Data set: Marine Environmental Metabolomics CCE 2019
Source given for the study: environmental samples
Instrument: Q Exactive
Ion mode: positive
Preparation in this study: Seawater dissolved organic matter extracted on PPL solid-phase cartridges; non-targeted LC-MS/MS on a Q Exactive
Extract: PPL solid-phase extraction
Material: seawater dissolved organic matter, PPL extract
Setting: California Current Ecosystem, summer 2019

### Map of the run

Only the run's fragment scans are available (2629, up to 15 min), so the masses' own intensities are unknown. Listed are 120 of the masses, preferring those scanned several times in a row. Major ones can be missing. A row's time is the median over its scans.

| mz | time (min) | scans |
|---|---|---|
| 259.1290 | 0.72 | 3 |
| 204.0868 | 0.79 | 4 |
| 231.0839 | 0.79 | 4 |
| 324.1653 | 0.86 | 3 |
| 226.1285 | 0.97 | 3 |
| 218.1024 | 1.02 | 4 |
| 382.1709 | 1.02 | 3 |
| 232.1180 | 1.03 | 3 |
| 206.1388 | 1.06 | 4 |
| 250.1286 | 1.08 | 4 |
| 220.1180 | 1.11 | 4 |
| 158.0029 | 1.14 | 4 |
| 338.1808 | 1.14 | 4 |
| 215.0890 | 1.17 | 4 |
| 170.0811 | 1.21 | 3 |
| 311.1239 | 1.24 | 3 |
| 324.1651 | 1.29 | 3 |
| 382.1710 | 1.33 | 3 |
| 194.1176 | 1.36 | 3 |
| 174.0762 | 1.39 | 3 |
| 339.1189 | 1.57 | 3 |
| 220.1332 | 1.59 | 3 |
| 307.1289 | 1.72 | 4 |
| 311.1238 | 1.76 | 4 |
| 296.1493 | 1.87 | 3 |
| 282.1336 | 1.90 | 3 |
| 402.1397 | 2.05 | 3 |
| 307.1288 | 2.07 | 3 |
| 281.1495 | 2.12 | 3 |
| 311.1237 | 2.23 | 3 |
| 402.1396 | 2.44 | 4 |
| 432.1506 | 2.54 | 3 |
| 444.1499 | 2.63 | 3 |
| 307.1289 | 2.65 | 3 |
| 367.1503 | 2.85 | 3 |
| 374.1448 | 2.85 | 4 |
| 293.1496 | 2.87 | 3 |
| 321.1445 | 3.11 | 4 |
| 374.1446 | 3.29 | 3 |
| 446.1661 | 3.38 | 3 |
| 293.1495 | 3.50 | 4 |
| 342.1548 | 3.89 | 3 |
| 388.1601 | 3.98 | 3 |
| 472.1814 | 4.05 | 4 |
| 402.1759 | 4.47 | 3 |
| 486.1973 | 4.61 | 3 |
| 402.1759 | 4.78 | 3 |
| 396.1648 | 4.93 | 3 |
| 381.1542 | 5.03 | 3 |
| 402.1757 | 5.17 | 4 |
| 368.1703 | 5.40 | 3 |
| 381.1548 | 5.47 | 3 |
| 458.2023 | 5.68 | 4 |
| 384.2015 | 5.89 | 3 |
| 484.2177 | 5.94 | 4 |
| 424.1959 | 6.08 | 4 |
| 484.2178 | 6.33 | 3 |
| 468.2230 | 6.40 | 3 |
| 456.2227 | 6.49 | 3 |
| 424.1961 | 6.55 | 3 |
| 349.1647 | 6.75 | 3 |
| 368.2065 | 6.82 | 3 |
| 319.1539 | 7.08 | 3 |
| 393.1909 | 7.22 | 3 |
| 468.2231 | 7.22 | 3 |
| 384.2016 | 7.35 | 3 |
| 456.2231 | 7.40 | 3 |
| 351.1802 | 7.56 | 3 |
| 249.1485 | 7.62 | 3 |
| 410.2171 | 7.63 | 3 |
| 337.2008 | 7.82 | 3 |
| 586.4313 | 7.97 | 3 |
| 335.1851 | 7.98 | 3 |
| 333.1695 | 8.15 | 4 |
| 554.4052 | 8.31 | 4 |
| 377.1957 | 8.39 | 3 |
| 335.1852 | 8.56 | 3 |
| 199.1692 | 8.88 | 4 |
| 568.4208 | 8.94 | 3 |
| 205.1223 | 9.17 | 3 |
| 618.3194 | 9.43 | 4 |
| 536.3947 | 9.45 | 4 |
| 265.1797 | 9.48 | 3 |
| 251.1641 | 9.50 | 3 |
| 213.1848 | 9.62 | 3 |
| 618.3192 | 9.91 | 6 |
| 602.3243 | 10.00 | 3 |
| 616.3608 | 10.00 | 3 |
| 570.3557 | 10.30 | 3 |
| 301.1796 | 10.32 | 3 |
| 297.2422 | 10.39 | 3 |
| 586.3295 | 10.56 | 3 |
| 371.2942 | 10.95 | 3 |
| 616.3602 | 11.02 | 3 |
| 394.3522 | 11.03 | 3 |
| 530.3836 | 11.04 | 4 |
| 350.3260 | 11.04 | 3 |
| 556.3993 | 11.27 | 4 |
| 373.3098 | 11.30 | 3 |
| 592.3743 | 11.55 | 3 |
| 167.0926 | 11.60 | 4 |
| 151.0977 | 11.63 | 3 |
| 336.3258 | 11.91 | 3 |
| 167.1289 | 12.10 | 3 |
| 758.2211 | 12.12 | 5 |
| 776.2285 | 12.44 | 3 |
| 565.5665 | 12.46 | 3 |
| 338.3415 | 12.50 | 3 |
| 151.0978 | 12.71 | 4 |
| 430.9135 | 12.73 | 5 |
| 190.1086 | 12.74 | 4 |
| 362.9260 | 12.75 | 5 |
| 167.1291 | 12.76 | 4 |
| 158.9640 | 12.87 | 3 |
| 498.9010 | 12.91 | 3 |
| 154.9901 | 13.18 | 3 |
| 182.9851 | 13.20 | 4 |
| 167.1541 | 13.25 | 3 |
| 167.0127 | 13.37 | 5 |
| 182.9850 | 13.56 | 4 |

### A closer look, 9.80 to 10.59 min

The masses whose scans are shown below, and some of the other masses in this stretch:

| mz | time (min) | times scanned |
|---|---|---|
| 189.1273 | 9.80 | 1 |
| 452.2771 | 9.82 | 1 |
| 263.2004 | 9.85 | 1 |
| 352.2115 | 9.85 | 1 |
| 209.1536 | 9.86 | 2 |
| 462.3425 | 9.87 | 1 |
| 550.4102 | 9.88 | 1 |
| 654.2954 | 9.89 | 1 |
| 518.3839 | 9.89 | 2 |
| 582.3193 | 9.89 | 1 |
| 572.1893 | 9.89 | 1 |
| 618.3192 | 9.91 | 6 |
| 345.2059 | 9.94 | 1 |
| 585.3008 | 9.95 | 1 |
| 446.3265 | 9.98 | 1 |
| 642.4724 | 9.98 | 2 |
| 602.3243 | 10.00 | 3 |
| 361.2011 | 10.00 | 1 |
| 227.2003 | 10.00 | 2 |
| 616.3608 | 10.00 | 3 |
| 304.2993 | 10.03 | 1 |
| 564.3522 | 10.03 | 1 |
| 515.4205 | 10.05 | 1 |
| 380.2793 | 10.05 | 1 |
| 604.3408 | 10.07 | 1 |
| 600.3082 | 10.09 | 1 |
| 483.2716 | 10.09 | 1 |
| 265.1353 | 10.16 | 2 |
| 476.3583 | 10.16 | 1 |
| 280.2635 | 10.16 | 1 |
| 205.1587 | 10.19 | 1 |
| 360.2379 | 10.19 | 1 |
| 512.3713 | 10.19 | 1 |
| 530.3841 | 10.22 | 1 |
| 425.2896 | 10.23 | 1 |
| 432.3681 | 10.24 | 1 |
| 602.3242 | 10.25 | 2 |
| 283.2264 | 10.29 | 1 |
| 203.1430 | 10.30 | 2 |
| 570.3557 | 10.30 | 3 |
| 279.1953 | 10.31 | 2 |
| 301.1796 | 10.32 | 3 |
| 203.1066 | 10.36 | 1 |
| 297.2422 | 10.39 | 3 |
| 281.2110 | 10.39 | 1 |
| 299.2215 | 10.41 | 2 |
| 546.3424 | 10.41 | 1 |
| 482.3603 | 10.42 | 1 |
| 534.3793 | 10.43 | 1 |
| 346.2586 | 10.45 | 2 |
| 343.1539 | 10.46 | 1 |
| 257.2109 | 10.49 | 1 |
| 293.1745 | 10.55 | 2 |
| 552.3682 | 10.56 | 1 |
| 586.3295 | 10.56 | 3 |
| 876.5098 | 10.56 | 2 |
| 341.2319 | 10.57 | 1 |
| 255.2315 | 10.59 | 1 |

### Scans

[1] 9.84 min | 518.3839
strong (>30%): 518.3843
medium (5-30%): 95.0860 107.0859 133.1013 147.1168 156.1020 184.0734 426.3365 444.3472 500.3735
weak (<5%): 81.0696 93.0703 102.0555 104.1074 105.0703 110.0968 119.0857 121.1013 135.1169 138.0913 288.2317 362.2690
The ion is C31H52NO5+. Estimated probability 1.00.
Peaks: 518.3843 precursor; 500.3735 C31H50NO4+; 444.3472 C28H46NO3+; 362.2690 C22H36NO3+; 156.1020 C8H14NO2+; 147.1168 C11H15+; 138.0913 C8H12NO+; 135.1169 C10H15+; 119.0857 C9H11+; 110.0968 C7H12N+; 107.0859 C8H11+; 105.0703 C8H9+; 104.1074 C5H14NO+; 102.0555 C4H8NO2+; 95.0860 C7H11+; 93.0703 C7H9+; 81.0696 C6H9+

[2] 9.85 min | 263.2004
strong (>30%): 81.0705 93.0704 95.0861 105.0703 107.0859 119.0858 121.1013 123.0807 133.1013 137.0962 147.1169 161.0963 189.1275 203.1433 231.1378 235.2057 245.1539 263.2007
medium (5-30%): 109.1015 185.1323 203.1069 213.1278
The ion is C17H27O2+. Estimated probability 1.00.
Peaks: 263.2007 precursor; 235.2057 C16H27O+; 203.1433 C14H19O+; 189.1275 C13H17O+; 185.1323 C14H17+; 161.0963 C11H13O+; 147.1169 C11H15+; 137.0962 C9H13O+; 123.0807 C8H11O+; 119.0858 C9H11+; 109.1015 C8H13+; 107.0859 C8H11+; 105.0703 C8H9+; 95.0861 C7H11+; 93.0704 C7H9+; 81.0705 C6H9+

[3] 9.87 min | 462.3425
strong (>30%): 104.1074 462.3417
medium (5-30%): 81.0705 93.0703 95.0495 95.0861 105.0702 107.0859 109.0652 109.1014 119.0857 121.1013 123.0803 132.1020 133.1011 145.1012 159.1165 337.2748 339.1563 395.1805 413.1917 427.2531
[M+H]+ of C24H47NO7; a weak lead is LDGCC 14:0, CCCCCCCCCCCCCC(=O)OCC(O)COC(OCC[N+](C)(C)C)C(=O)[O-] or something close to it. Estimated probability 0.63.
Candidates for C24H47NO7 [M+H]+, with the chance of each: LDGCC 14:0, CCCCCCCCCCCCCC(=O)OCC(O)COC(OCC[N+](C)(C)C)C(=O)[O-], p=0.42; other, p=0.58
Peaks: 462.3417 precursor; 337.2748 C21H37O3+; 159.1165 C12H15+; 132.1020 C6H14NO2+; 123.0803 C8H11O+; 119.0857 C9H11+; 109.1014 C8H13+; 109.0652 C7H9O+; 107.0859 C8H11+; 105.0702 C8H9+; 104.1074 C5H14NO+; 95.0861 C7H11+; 95.0495 C6H7O+; 93.0703 C7H9+; 81.0705 C6H9+

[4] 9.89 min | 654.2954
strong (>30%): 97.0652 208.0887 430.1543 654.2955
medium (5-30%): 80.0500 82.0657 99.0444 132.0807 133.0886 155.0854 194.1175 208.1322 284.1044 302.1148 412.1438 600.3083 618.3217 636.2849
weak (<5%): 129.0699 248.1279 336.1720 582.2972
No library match. No confident formula. Losses from the precursor: HCl to 618.3217. By mass alone: 132.0807 C9H10N+, 129.0699 C10H9+, 99.0444 C5H7O2+, 97.0652 C6H9O+, 82.0657 C5H8N+, 80.0500 C5H6N+.

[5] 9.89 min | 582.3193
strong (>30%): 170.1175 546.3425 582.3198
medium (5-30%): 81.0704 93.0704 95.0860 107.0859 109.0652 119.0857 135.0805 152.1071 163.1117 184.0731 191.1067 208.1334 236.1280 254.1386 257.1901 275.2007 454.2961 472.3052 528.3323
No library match. No confident formula. By mass alone: 152.1071 C9H14NO+, 135.0805 C9H11O+, 119.0857 C9H11+, 109.0652 C7H9O+, 107.0859 C8H11+, 95.0860 C7H11+, 93.0704 C7H9+, 81.0704 C6H9+.

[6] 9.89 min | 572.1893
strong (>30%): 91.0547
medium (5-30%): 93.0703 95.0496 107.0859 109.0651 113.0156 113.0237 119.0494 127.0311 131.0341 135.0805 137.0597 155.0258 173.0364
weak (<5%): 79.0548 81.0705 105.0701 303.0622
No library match. Ranked ion formulas (unconfirmed): C25H35NO12P+ 0.26. By mass alone: 135.0805 C9H11O+, 131.0341 C5H7O4+, 113.0237 C5H5O3+, 109.0651 C7H9O+, 107.0859 C8H11+, 95.0496 C6H7O+, 93.0703 C7H9+, 91.0547 C7H7+. Often a marker: 91.0547 (benzyl or tropylium); isomers are possible.

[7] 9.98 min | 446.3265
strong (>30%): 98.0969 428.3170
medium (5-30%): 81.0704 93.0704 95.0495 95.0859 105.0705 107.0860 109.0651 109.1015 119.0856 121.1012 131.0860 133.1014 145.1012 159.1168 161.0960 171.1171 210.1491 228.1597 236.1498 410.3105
The ion is C27H44NO4+. Estimated probability 0.99.
Peaks: 428.3170 C27H42NO3+; 228.1597 C12H22NO3+; 210.1491 C12H20NO2+; 171.1171 C13H15+; 161.0960 C11H13O+; 159.1168 C12H15+; 131.0860 C10H11+; 119.0856 C9H11+; 109.1015 C8H13+; 109.0651 C7H9O+; 107.0860 C8H11+; 105.0705 C8H9+; 98.0969 C6H12N+; 95.0859 C7H11+; 95.0495 C6H7O+; 93.0704 C7H9+; 81.0704 C6H9+

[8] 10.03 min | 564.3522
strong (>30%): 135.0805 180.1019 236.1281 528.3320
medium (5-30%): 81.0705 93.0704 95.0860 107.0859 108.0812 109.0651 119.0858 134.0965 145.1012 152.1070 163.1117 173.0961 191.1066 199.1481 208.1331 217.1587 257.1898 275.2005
The ion is C31H50NO8+. Estimated probability 0.98.
Peaks: 528.3320 C31H46NO6+; 275.2005 C18H27O2+; 236.1281 C13H18NO3+; 217.1587 C15H21O+; 208.1331 C12H18NO2+; 199.1481 C15H19+; 191.1066 C12H15O2+; 180.1019 C10H14NO2+; 173.0961 C12H13O+; 163.1117 C11H15O+; 152.1070 C9H14NO+; 135.0805 C9H11O+; 134.0965 C9H12N+; 119.0858 C9H11+; 109.0651 C7H9O+; 108.0812 C7H10N+; 107.0859 C8H11+; 95.0860 C7H11+; 93.0704 C7H9+; 81.0705 C6H9+

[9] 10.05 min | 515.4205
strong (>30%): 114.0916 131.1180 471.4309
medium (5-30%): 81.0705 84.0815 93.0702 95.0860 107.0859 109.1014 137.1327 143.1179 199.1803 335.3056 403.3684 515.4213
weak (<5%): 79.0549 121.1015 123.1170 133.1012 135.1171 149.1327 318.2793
C32H55N2O3+; most likely C32H54N2O3 as [M+H]+. No structure assigned. Estimated probability 0.94.
Peaks: 515.4213 precursor; 471.4309 C31H55N2O+; 403.3684 C26H47N2O+; 199.1803 C11H23N2O+; 149.1327 C11H17+; 143.1179 C7H15N2O+; 137.1327 C10H17+; 135.1171 C10H15+; 131.1180 C6H15N2O+; 123.1170 C9H15+; 114.0916 C6H12NO+; 109.1014 C8H13+; 107.0859 C8H11+; 95.0860 C7H11+; 93.0702 C7H9+; 84.0815 C5H10N+; 81.0705 C6H9+

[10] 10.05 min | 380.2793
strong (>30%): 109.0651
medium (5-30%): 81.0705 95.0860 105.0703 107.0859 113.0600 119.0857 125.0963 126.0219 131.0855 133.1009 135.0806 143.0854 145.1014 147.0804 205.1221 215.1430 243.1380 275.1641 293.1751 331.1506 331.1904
Tentative composition C22H38NO4+. Estimated probability 0.83.
Peaks: 293.1751 C17H25O4+; 205.1221 C13H17O2+; 147.0804 C10H11O+; 143.0854 C11H11+; 135.0806 C9H11O+; 131.0855 C10H11+; 125.0963 C8H13O+; 119.0857 C9H11+; 113.0600 C6H9O2+; 109.0651 C7H9O+; 107.0859 C8H11+; 105.0703 C8H9+; 95.0860 C7H11+; 81.0705 C6H9+

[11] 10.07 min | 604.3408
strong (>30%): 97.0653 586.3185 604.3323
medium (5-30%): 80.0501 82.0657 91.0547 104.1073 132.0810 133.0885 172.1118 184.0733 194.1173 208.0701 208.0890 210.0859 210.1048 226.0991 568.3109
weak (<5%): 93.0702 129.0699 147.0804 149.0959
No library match. No confident formula. By mass alone: 132.0810 C9H10N+, 129.0699 C10H9+, 104.1073 C5H14NO+, 97.0653 C6H9O+, 93.0702 C7H9+, 91.0547 C7H7+, 82.0657 C5H8N+, 80.0501 C5H6N+. Often a marker: 104.1073 (choline); isomers are possible.

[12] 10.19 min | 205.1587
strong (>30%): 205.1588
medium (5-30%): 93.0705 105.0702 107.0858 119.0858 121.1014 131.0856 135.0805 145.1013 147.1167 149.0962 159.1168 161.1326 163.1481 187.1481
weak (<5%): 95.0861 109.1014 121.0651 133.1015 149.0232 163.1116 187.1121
Level 3: related to the [M+H-2H2O]+ ion of 5-hydroxyculmorin, CC1(C)C(O)CCC2(C)C3C(O)CC2(C)C(O)C31, with -CH2 (-14.0157 Da). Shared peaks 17, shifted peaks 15. That gives C14H21O+. The link is tentative.
Peaks: 205.1588 precursor; 187.1481 C14H19+; 163.1481 C12H19+; 163.1116 C11H15O+; 161.1326 C12H17+; 159.1168 C12H15+; 149.0962 C10H13O+; 147.1167 C11H15+; 135.0805 C9H11O+; 131.0856 C10H11+; 121.0651 C8H9O+; 119.0858 C9H11+; 109.1014 C8H13+; 107.0858 C8H11+; 105.0702 C8H9+; 95.0861 C7H11+; 93.0705 C7H9+

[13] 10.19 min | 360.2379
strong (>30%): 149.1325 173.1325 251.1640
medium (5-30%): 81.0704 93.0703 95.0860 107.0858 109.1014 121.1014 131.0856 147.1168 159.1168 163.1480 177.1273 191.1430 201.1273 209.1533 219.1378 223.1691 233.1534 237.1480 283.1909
C18H34NO6+; most likely C18H30O6 as [M+NH4]+. No structure assigned. Estimated probability 0.99.
Peaks: 283.1909 C16H27O4+; 233.1534 C15H21O2+; 223.1691 C14H23O2+; 209.1533 C13H21O2+; 191.1430 C13H19O+; 177.1273 C12H17O+; 173.1325 C13H17+; 163.1480 C12H19+; 159.1168 C12H15+; 149.1325 C11H17+; 147.1168 C11H15+; 131.0856 C10H11+; 109.1014 C8H13+; 107.0858 C8H11+; 95.0860 C7H11+; 93.0703 C7H9+; 81.0704 C6H9+

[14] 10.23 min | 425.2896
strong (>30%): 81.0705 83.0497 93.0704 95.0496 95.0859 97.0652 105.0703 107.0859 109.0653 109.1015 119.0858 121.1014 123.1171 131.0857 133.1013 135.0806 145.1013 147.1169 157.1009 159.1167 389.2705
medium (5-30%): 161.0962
The ion is C24H41O6+. Another ion of the same compound would help confirm this. Estimated probability 0.94.
Peaks: 389.2705 C24H37O4+; 161.0962 C11H13O+; 159.1167 C12H15+; 147.1169 C11H15+; 135.0806 C9H11O+; 131.0857 C10H11+; 123.1171 C9H15+; 119.0858 C9H11+; 109.1015 C8H13+; 109.0653 C7H9O+; 107.0859 C8H11+; 105.0703 C8H9+; 97.0652 C6H9O+; 95.0859 C7H11+; 95.0496 C6H7O+; 93.0704 C7H9+; 83.0497 C5H7O+; 81.0705 C6H9+

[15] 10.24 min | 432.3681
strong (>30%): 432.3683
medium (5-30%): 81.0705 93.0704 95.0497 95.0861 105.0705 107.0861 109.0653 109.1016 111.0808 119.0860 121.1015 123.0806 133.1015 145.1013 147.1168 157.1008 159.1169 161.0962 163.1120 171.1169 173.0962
Tentative composition C24H50NO5+. Estimated probability 0.56.
Peaks: 432.3683 precursor; 173.0962 C12H13O+; 171.1169 C13H15+; 163.1120 C11H15O+; 161.0962 C11H13O+; 159.1169 C12H15+; 147.1168 C11H15+; 123.0806 C8H11O+; 119.0860 C9H11+; 111.0808 C7H11O+; 109.1016 C8H13+; 109.0653 C7H9O+; 107.0861 C8H11+; 105.0705 C8H9+; 95.0861 C7H11+; 95.0497 C6H7O+; 93.0704 C7H9+; 81.0705 C6H9+

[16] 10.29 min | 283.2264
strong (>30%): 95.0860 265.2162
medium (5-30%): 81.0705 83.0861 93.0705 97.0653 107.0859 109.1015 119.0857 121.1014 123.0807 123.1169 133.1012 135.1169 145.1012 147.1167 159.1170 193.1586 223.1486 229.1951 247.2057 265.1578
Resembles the [M+H-H2O]+ spectrum of FA 18:2;O3 (m/z 311.2217); the precursor differs by -CO. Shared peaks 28, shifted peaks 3. That gives C17H31O3+. The scaffold is a hypothesis.
Peaks: 265.2162 C17H29O2+; 247.2057 C17H27O+; 229.1951 C17H25+; 147.1167 C11H15+; 135.1169 C10H15+; 123.1169 C9H15+; 123.0807 C8H11O+; 119.0857 C9H11+; 109.1015 C8H13+; 107.0859 C8H11+; 97.0653 C6H9O+; 95.0860 C7H11+; 93.0705 C7H9+; 83.0861 C6H11+; 81.0705 C6H9+

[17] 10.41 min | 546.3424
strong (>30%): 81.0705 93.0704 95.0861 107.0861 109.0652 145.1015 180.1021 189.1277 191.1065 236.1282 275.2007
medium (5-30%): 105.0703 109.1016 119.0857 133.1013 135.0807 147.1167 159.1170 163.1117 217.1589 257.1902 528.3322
The ion is C31H48NO7+. Estimated probability 0.96.
Peaks: 528.3322 C31H46NO6+; 275.2007 C18H27O2+; 257.1902 C18H25O+; 236.1282 C13H18NO3+; 217.1589 C15H21O+; 191.1065 C12H15O2+; 189.1277 C13H17O+; 180.1021 C10H14NO2+; 163.1117 C11H15O+; 159.1170 C12H15+; 147.1167 C11H15+; 135.0807 C9H11O+; 119.0857 C9H11+; 109.1016 C8H13+; 109.0652 C7H9O+; 107.0861 C8H11+; 105.0703 C8H9+; 95.0861 C7H11+; 93.0704 C7H9+; 81.0705 C6H9+

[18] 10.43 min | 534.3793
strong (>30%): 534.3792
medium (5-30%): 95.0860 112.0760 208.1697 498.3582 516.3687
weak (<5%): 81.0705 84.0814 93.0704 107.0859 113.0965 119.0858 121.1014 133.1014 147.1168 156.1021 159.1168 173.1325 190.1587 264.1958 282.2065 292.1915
The ion is C31H52NO6+. Estimated probability 0.97.
Peaks: 534.3792 precursor; 516.3687 C31H50NO5+; 498.3582 C31H48NO4+; 292.1915 C17H26NO3+; 282.2065 C16H28NO3+; 264.1958 C16H26NO2+; 208.1697 C13H22NO+; 190.1587 C13H20N+; 173.1325 C13H17+; 159.1168 C12H15+; 156.1021 C8H14NO2+; 147.1168 C11H15+; 119.0858 C9H11+; 113.0965 C7H13O+; 112.0760 C6H10NO+; 107.0859 C8H11+; 95.0860 C7H11+; 93.0704 C7H9+; 84.0814 C5H10N+; 81.0705 C6H9+

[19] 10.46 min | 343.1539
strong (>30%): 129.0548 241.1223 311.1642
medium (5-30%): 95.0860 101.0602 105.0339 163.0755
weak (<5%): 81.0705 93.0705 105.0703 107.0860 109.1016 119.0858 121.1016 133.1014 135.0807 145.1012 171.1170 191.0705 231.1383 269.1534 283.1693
Tentative composition C20H23O5+. Estimated probability 0.88.
Peaks: 241.1223 C16H17O2+; 163.0755 C10H11O2+; 129.0548 C6H9O3+; 105.0339 C7H5O+; 101.0602 C5H9O2+; 95.0860 C7H11+; 81.0705 C6H9+

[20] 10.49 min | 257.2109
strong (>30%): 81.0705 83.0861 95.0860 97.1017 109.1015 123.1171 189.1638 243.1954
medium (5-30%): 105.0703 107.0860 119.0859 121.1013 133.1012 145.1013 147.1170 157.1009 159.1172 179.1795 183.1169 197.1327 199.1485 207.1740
C15H29O3+; most likely C15H28O3 as [M+H]+. No structure assigned. Estimated probability 0.95.
Candidates for C15H28O3 [M+H]+, with the chance of each: methyl 12-oxotetradecanoate, CCC(=O)CCCCCCCCCCC(=O)OC, p=0.15; other, p=0.85
Peaks: 243.1954 C14H27O3+; 189.1638 C14H21+; 179.1795 C13H23+; 159.1172 C12H15+; 123.1171 C9H15+; 119.0859 C9H11+; 109.1015 C8H13+; 107.0860 C8H11+; 105.0703 C8H9+; 97.1017 C7H13+; 95.0860 C7H11+; 83.0861 C6H11+; 81.0705 C6H9+

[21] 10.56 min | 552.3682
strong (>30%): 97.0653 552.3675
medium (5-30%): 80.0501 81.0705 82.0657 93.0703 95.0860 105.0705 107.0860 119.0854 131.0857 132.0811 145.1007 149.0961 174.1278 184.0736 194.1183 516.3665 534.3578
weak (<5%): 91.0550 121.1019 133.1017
The ion is best explained as C34H50NO5+.
Peaks: 552.3675 precursor; 534.3578 C34H48NO4+; 194.1183 C11H16NO2+; 174.1278 C12H16N+; 149.0961 C10H13O+; 132.0811 C9H10N+; 131.0857 C10H11+; 119.0854 C9H11+; 107.0860 C8H11+; 105.0705 C8H9+; 97.0653 C6H9O+; 95.0860 C7H11+; 93.0703 C7H9+; 91.0550 C7H7+; 82.0657 C5H8N+; 81.0705 C6H9+; 80.0501 C5H6N+

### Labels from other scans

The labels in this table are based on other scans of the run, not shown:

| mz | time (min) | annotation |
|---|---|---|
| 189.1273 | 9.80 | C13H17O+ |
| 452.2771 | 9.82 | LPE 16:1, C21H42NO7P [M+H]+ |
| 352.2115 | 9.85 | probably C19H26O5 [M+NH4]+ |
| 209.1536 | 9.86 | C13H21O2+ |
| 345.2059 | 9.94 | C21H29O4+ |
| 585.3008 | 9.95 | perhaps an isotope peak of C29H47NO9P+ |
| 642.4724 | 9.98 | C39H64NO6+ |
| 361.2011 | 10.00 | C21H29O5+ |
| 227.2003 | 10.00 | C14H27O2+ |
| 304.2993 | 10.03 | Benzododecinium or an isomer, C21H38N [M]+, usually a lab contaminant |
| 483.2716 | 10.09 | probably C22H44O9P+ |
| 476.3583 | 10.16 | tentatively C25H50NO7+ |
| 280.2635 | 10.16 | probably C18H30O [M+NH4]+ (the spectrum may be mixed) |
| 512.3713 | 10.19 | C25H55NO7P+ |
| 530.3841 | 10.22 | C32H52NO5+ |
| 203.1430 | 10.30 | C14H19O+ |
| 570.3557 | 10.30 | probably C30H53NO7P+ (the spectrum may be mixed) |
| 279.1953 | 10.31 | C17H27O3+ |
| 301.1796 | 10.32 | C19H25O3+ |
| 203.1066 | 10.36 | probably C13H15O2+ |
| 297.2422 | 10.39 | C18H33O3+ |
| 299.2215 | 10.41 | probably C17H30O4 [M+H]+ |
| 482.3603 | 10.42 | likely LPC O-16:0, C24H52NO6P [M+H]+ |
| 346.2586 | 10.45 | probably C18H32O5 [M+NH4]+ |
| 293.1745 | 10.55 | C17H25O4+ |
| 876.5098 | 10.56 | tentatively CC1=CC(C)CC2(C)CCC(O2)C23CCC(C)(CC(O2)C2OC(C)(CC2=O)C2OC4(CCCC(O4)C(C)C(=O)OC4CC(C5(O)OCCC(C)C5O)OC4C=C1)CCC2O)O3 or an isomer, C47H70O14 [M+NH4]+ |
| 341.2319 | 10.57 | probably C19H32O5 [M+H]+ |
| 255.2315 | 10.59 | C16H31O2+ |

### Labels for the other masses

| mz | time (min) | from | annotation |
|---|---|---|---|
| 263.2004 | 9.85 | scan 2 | C17H27O2+ |
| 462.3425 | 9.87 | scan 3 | tentatively LDGCC 14:0 or an isomer, C24H47NO7 [M+H]+ |
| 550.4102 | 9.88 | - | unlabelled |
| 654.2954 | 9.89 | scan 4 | unlabelled |
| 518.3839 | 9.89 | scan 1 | C31H52NO5+ |
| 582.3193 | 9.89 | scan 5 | unlabelled |
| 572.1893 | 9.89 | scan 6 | unlabelled |
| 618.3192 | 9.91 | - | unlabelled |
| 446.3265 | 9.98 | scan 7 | C27H44NO4+ |
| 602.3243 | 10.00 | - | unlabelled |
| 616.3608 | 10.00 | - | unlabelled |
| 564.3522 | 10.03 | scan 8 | C31H50NO8+ |
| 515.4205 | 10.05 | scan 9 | probably C32H54N2O3 [M+H]+ |
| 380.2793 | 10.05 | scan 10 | tentatively C22H38NO4+ |
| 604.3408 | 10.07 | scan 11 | unlabelled |
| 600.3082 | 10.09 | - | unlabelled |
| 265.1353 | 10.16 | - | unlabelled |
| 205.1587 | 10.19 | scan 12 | C14H21O+ |
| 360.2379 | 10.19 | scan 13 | probably C18H30O6 [M+NH4]+ |
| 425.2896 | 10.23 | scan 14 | probably C24H41O6+ |
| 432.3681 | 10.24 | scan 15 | tentatively C24H50NO5+ |
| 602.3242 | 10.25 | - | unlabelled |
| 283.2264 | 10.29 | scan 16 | C17H31O3+ |
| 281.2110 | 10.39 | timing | probably [M+H-H2O]+ of the molecule that gives 299.2215 (C17H30O4) |
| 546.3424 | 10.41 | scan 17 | C31H48NO7+ |
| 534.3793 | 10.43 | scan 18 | C31H52NO6+ |
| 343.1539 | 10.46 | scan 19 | tentatively C20H23O5+ |
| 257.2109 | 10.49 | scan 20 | probably C15H28O3 [M+H]+ |
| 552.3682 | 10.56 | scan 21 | C34H50NO5+ |
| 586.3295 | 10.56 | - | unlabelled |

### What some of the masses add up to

- At 10.41 min, 2 masses probably come from one molecule, C17H30O4: 299.2215 [M+H]+ and 281.2110 [M+H-H2O]+.